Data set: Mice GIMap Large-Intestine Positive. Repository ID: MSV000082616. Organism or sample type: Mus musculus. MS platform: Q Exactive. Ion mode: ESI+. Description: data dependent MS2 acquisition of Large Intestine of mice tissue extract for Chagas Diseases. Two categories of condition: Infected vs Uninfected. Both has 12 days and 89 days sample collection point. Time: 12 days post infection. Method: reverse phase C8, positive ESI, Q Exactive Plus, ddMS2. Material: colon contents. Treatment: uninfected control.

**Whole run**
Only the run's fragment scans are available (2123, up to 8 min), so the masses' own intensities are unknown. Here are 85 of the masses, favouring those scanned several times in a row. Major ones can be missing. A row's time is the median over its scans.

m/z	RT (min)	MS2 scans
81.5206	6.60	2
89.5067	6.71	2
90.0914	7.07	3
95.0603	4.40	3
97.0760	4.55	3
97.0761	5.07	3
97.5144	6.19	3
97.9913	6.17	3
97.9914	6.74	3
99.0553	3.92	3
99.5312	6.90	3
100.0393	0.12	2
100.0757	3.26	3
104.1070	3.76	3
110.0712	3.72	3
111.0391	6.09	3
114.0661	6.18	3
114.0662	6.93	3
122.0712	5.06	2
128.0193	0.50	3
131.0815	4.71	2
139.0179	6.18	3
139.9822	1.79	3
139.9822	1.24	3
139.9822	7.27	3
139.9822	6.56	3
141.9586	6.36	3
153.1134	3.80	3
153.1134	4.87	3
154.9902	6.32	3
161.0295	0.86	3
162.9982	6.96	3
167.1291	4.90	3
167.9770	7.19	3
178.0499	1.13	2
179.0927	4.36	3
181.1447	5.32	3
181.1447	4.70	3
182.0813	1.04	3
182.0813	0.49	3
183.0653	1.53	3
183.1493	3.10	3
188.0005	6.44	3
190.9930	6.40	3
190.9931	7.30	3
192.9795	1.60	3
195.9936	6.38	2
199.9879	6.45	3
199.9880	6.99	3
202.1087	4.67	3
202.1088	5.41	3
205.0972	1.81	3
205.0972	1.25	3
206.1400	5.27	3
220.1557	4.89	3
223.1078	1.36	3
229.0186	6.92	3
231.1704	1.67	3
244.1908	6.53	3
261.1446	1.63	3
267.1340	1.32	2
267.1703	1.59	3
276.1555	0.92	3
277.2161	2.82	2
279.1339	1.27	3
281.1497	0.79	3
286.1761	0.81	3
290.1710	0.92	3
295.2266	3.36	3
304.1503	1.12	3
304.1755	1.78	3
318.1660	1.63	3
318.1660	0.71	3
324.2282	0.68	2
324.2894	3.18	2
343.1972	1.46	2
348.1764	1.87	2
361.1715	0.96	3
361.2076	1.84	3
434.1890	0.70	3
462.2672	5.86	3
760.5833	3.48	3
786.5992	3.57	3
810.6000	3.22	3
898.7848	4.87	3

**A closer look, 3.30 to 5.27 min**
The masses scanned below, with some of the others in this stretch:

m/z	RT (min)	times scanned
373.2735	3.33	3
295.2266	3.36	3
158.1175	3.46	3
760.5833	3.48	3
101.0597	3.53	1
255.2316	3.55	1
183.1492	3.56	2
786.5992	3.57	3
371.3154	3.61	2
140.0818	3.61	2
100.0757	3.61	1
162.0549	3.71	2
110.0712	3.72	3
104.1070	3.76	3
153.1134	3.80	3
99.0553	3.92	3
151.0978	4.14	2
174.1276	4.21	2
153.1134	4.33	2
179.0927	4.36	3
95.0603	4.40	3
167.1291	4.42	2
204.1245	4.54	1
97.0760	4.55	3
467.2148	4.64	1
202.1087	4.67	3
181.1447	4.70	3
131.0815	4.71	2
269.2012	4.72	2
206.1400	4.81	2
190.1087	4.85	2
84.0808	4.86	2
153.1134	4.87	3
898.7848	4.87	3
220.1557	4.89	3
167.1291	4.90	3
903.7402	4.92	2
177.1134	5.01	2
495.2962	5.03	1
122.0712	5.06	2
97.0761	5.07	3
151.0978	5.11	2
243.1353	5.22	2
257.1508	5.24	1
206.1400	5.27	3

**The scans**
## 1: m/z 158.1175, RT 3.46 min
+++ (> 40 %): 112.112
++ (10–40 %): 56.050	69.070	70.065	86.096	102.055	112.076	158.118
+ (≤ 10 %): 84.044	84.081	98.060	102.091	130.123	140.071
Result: Likely formula C8H15NO2 ([M+H]+, ion C8H16NO2+).
Structure candidates for C8H15NO2 [M+H]+, most likely first: 2-(ethenylamino)-4-methylpentanoic acid, C=CNC(CC(C)C)C(=O)O, p=13%; 2-methyl-4-(2-methylpropyl)-1,3-oxazolidin-5-one, CC(C)CC1NC(C)OC1=O, p=4%; none of these, p=83%
Peaks: 56.050 C3H6N+; 69.070 C5H9+ (C3H7NO2 lost); 70.065 C4H8N+ (C4H8O2 lost); 84.044 C4H6NO+ (C4H10O lost); 84.081 C5H10N+ (C3H6O2 lost); 86.096 C5H12N+ (C3H4O2 lost); 98.060 C5H8NO+ (C3H8O lost); 102.055 C4H8NO2+ (C4H8 lost); 102.091 C5H12NO+ (C3H4O lost); 112.076 C6H10NO+ (C2H6O lost); 112.112 C7H14N+ (CH2O2 lost); 130.123 C7H16NO+ (CO lost); 158.118 precursor

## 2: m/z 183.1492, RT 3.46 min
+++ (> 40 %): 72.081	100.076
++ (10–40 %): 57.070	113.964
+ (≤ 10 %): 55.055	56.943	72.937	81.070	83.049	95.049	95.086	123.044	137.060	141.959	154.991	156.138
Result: Composition C10H19N2O+; not identified further.
Peaks: 55.055 C4H7+; 57.070 C4H9+; 72.081 C4H10N+; 83.049 C5H7O+; 100.076 C5H10NO+ (C5H9N lost); 156.138 C9H18NO+ (HCN lost)

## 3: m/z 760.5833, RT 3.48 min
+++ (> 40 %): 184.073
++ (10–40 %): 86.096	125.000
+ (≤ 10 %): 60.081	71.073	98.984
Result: Fragments are those of a phosphatidylcholine. Mass fits PC 34:1, C42H82NO8P, as [M+H]+.
Peaks: 60.081 C3H10N+; 86.096 C5H12N+; 98.984 H4O4P+; 125.000 C2H6O4P+; 184.073 C5H15NO4P+

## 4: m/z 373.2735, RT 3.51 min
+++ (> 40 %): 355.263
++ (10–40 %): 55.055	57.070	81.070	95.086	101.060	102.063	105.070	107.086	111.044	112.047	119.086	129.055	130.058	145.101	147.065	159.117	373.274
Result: Composition C24H37O3+; not identified further. Likely class: Steroids and steroid derivatives.
Peaks: 55.055 C4H7+; 57.070 C4H9+; 81.070 C6H9+; 95.086 C7H11+; 101.060 C5H9O2+; 105.070 C8H9+; 107.086 C8H11+; 111.044 C6H7O2+; 119.086 C9H11+; 129.055 C6H9O3+; 145.101 C11H13+; 159.117 C12H15+; 355.263 C24H35O2+ (H2O lost); 373.274 precursor

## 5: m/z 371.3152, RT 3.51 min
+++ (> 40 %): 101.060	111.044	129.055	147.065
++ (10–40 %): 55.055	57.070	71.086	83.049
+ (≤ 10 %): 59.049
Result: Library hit: Di(2-ethylhexyl) adipate; C22H42O4; [M+H]+; CCCCC(CC)COC(=O)CCCCC(=O)OCC(CC)CCCC. Stereochemistry is not determined.
Peaks: 55.055 C4H7+; 57.070 C4H9+ (piece *CCCC); 71.086 C5H11+; 83.049 C5H7O+; 101.060 C5H9O2+; 111.044 C6H7O2+; 129.055 C6H9O3+; 147.065 C6H11O4+

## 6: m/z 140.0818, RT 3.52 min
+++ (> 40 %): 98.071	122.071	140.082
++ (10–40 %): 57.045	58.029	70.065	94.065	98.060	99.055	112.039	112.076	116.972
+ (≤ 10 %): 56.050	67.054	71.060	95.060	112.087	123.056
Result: Likely formula C6H9N3O ([M+H]+, ion C6H10N3O+).
Peaks: 56.050 C3H6N+ (C3H4N2O lost); 57.045 C2H5N2+ (C4H5NO lost); 58.029 C2H4NO+ (C4H6N2 lost); 70.065 C4H8N+ (C2H2N2O lost); 95.060 C5H7N2+ (CH3NO lost); 98.060 C5H8NO+ (CH2N2 lost); 98.071 C4H8N3+ (C2H2O lost); 99.055 C4H7N2O+ (C2H3N lost); 122.071 C6H8N3+ (H2O lost); 123.056 C6H7N2O+ (NH3 lost); 140.082 precursor

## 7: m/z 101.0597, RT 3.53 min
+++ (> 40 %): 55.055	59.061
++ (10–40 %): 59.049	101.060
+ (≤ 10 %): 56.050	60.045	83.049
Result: Composition C5H9O2+; not identified further. Possibly formed in the source.
Peaks: 55.055 C4H7+ (CH2O2 lost); 59.049 C3H7O+ (C2H2O lost); 83.049 C5H7O+ (H2O lost); 101.060 precursor

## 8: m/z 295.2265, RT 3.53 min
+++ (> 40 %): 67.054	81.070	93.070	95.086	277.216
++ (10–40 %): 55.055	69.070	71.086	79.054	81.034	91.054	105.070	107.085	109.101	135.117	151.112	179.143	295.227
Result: Composition C18H31O3+; not identified further.
Peaks: 55.055 C4H7+; 67.054 C5H7+; 69.070 C5H9+; 71.086 C5H11+; 79.054 C6H7+; 81.034 C5H5O+; 81.070 C6H9+; 91.054 C7H7+; 93.070 C7H9+; 95.086 C7H11+; 105.070 C8H9+; 107.085 C8H11+; 109.101 C8H13+; 135.117 C10H15+; 151.112 C10H15O+; 179.143 C12H19O+; 277.216 C18H29O2+ (H2O lost); 295.227 precursor

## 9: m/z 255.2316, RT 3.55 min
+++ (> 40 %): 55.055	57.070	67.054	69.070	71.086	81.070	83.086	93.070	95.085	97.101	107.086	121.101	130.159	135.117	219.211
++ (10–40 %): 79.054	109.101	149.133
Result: Composition C16H31O2+; not identified further. Likely class: Fatty Acyls.
Peaks: 55.055 C4H7+; 57.070 C4H9+; 67.054 C5H7+; 69.070 C5H9+; 71.086 C5H11+; 79.054 C6H7+; 81.070 C6H9+; 83.086 C6H11+; 93.070 C7H9+; 95.085 C7H11+; 97.101 C7H13+; 107.086 C8H11+; 109.101 C8H13+; 121.101 C9H13+; 135.117 C10H15+; 219.211 C16H27+ (2 H2O lost)

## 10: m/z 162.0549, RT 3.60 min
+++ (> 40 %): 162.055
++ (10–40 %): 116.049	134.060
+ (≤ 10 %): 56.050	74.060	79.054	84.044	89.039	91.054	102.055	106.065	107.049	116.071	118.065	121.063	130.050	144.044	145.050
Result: Likely formula C9H7NO2 ([M+H]+, ion C9H8NO2+).
Structure candidates for C9H7NO2 [M+H]+, most likely first: 2,8-Quinolinediol, O=c1ccc2cccc(O)c2[nH]1, p=10%; Quinoline-4,8-diol, Oc1ccnc2c(O)cccc12, p=10%; 3-hydroxy-1H-quinolin-2-one, O=c1[nH]c2ccccc2cc1O, p=4%; 4,6-Dihydroxyquinoline, O=c1cc[nH]c2ccc(O)cc12, p=4%; 1,5-isoquinolinediol, O=c1[nH]ccc2c(O)cccc12, p=3%; none of these, p=69%
Peaks: 79.054 C6H7+ (C3HNO2 lost); 89.039 C7H5+ (C2H3NO2 lost); 91.054 C7H7+ (C2HNO2 lost); 106.065 C7H8N+ (C2O2 lost); 107.049 C7H7O+ (C2HNO lost); 116.049 C8H6N+ (CH2O2 lost); 118.065 C8H8N+ (CO2 lost); 134.060 C8H8NO+ (CO lost); 144.044 C9H6NO+ (H2O lost); 162.055 precursor

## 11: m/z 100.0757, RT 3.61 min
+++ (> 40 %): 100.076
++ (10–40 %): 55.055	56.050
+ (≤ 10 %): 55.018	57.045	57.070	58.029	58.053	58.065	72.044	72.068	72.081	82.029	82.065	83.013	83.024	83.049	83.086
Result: Composition C5H10NO+; not identified further.
Peaks: 55.018 C3H3O+ (C2H7N lost); 55.055 C4H7+ (CH3NO lost); 56.050 C3H6N+ (C2H4O lost); 57.070 C4H9+ (HNCO lost); 58.029 C2H4NO+ (C3H6 lost); 58.065 C3H8N+ (C2H2O lost); 72.044 C3H6NO+ (C2H4 lost); 72.081 C4H10N+ (CO lost); 82.065 C5H8N+ (H2O lost); 83.049 C5H7O+ (NH3 lost); 100.076 precursor

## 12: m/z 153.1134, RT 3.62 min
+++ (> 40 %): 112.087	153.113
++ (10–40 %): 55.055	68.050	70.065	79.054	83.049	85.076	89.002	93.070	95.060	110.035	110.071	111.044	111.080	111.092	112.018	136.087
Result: Composition C7H13N4+; not identified further.
Peaks: 55.055 C4H7+ (C3H6N4 lost); 68.050 C4H6N+ (C3H7N3 lost); 70.065 C4H8N+ (C3H5N3 lost); 85.076 C4H9N2+ (C3H4N2 lost); 95.060 C5H7N2+ (C2H6N2 lost); 110.071 C5H8N3+ (C2H5N lost); 111.092 C6H11N2+ (CH2N2 lost); 112.087 C5H10N3+ (C2H3N lost); 136.087 C7H10N3+ (NH3 lost); 153.113 precursor

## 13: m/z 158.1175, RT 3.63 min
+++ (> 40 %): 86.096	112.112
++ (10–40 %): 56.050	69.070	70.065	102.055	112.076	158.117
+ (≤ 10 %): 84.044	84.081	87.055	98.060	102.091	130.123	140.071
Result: Likely formula C8H15NO2 ([M+H]+, ion C8H16NO2+).
Structure candidates for C8H15NO2 [M+H]+, most likely first: 2-(ethenylamino)-4-methylpentanoic acid, C=CNC(CC(C)C)C(=O)O, p=13%; 2-methyl-4-(2-methylpropyl)-1,3-oxazolidin-5-one, CC(C)CC1NC(C)OC1=O, p=4%; none of these, p=83%
Peaks: 56.050 C3H6N+; 69.070 C5H9+ (C3H7NO2 lost); 70.065 C4H8N+ (C4H8O2 lost); 84.081 C5H10N+ (C3H6O2 lost); 86.096 C5H12N+ (C3H4O2 lost); 98.060 C5H8NO+ (C3H8O lost); 102.055 C4H8NO2+ (C4H8 lost); 102.091 C5H12NO+ (C3H4O lost); 112.076 C6H10NO+ (C2H6O lost); 112.112 C7H14N+ (CH2O2 lost); 130.123 C7H16NO+ (CO lost); 158.117 precursor

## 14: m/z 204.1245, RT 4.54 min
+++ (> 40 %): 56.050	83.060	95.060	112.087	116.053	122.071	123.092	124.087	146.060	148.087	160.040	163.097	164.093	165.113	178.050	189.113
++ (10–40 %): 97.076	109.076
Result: Composition C10H14N5+; not identified further. This scan alone may not settle the call.
Peaks: 56.050 C3H6N+; 83.060 C4H7N2+; 95.060 C5H7N2+; 97.076 C5H9N2+; 109.076 C6H9N2+ (C4H5N3 lost); 112.087 C5H10N3+ (C5H4N2 lost); 122.071 C6H8N3+ (C4H6N2 lost); 123.092 C7H11N2+ (C3H3N3 lost); 124.087 C6H10N3+ (C4H4N2 lost); 148.087 C8H10N3+ (C2H4N2 lost); 163.097 C8H11N4+ (C2H3N lost); 164.093 C7H10N5+ (C3H4 lost); 165.113 C8H13N4+ (C2HN lost)

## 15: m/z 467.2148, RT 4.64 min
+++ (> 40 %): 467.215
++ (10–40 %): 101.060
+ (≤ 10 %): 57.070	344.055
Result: [M+Na]+ of C24H32N2O6; best candidate, uncertain: JBIR-94, COc1cc(CCC(=O)NCCCCNC(=O)CCc2ccc(O)c(OC)c2)ccc1O. This ion alone may not settle the call.
Peaks: 57.070 C4H9+; 101.060 C5H9O2+; 467.215 precursor

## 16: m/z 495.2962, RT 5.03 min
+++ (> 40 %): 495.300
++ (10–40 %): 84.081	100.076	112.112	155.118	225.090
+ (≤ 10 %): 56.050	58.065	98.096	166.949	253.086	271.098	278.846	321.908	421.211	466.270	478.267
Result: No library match. Ranked ion formulas (unconfirmed): C28H39N4O4+, score 0.76. The first would be C28H38N4O4 as [M+H]+. Under C28H39N4O4+: peaks explained: 466.270 C27H36N3O4+, 421.211 C25H29N2O4+, 253.086 C16H13O3+, 225.090 C15H13O2+, 155.118 C8H15N2O+, 112.112 C7H14N+, 100.076 C5H10NO+, 98.096 C6H12N+, 84.081 C5H10N+, 58.065 C3H8N+, 56.050 C3H6N+.

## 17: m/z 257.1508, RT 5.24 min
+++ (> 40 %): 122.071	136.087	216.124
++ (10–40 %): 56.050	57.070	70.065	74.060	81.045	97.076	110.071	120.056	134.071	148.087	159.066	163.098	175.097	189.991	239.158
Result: Ion formula probably C13H17N6+.
Peaks: 56.050 C3H6N+; 57.070 C4H9+; 70.065 C4H8N+; 81.045 C4H5N2+; 97.076 C5H9N2+; 110.071 C5H8N3+; 120.056 C6H6N3+; 122.071 C6H8N3+; 134.071 C7H8N3+; 136.087 C7H10N3+; 148.087 C8H10N3+; 159.066 C8H7N4+ (C5H10N2 lost); 163.098 C8H11N4+ (C5H6N2 lost); 175.097 C9H11N4+ (C4H6N2 lost); 216.124 C11H14N5+ (C2H3N lost)

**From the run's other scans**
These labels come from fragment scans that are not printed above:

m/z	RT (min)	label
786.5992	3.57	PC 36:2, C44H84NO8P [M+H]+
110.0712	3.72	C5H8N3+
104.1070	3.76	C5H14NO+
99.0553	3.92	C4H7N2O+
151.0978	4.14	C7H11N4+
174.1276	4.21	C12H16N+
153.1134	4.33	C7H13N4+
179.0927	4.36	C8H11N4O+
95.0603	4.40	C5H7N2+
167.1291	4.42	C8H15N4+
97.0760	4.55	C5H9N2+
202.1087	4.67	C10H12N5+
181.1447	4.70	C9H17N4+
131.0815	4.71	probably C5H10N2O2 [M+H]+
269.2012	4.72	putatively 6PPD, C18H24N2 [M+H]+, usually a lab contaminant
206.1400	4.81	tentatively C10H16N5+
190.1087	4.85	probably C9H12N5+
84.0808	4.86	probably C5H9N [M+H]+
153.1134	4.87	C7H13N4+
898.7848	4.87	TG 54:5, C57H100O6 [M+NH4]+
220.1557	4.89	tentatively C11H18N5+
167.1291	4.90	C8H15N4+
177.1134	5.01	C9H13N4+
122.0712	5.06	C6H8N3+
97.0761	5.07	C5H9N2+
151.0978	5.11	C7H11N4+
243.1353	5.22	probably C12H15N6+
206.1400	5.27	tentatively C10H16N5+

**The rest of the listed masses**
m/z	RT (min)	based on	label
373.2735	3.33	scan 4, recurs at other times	C24H37O3+ (perhaps background, or a peak's tail)
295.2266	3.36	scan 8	C18H31O3+
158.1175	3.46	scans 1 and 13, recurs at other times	probably C8H15NO2 [M+H]+ (perhaps background, or a peak's tail)
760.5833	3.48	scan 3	PC 34:1, C42H82NO8P [M+H]+
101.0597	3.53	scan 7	C5H9O2+
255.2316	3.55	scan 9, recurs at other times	C16H31O2+ (perhaps background, or a peak's tail)
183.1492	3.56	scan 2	C10H19N2O+
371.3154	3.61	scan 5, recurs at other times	putatively Di(2-ethylhexyl) adipate, C22H42O4 [M+H]+, usually a lab contaminant (perhaps background, or a peak's tail)
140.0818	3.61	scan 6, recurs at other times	probably C6H9N3O [M+H]+ (perhaps background, or a peak's tail)
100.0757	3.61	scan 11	C5H10NO+
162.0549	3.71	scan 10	probably C9H7NO2 [M+H]+
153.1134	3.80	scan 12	C7H13N4+
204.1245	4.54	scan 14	probably C10H14N5+
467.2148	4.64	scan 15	tentatively JBIR-94, C24H32N2O6 [M+Na]+
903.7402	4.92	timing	probably [M+Na]+ of the molecule that gives 898.7848 (TG 54:5)
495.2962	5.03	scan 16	unknown
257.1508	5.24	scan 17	tentatively C13H17N6+

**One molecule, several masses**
- At 4.87 min, 2 masses probably come from one molecule, TG 54:5 (C57H100O6): 898.7848 [M+NH4]+ and 903.7402 [M+Na]+.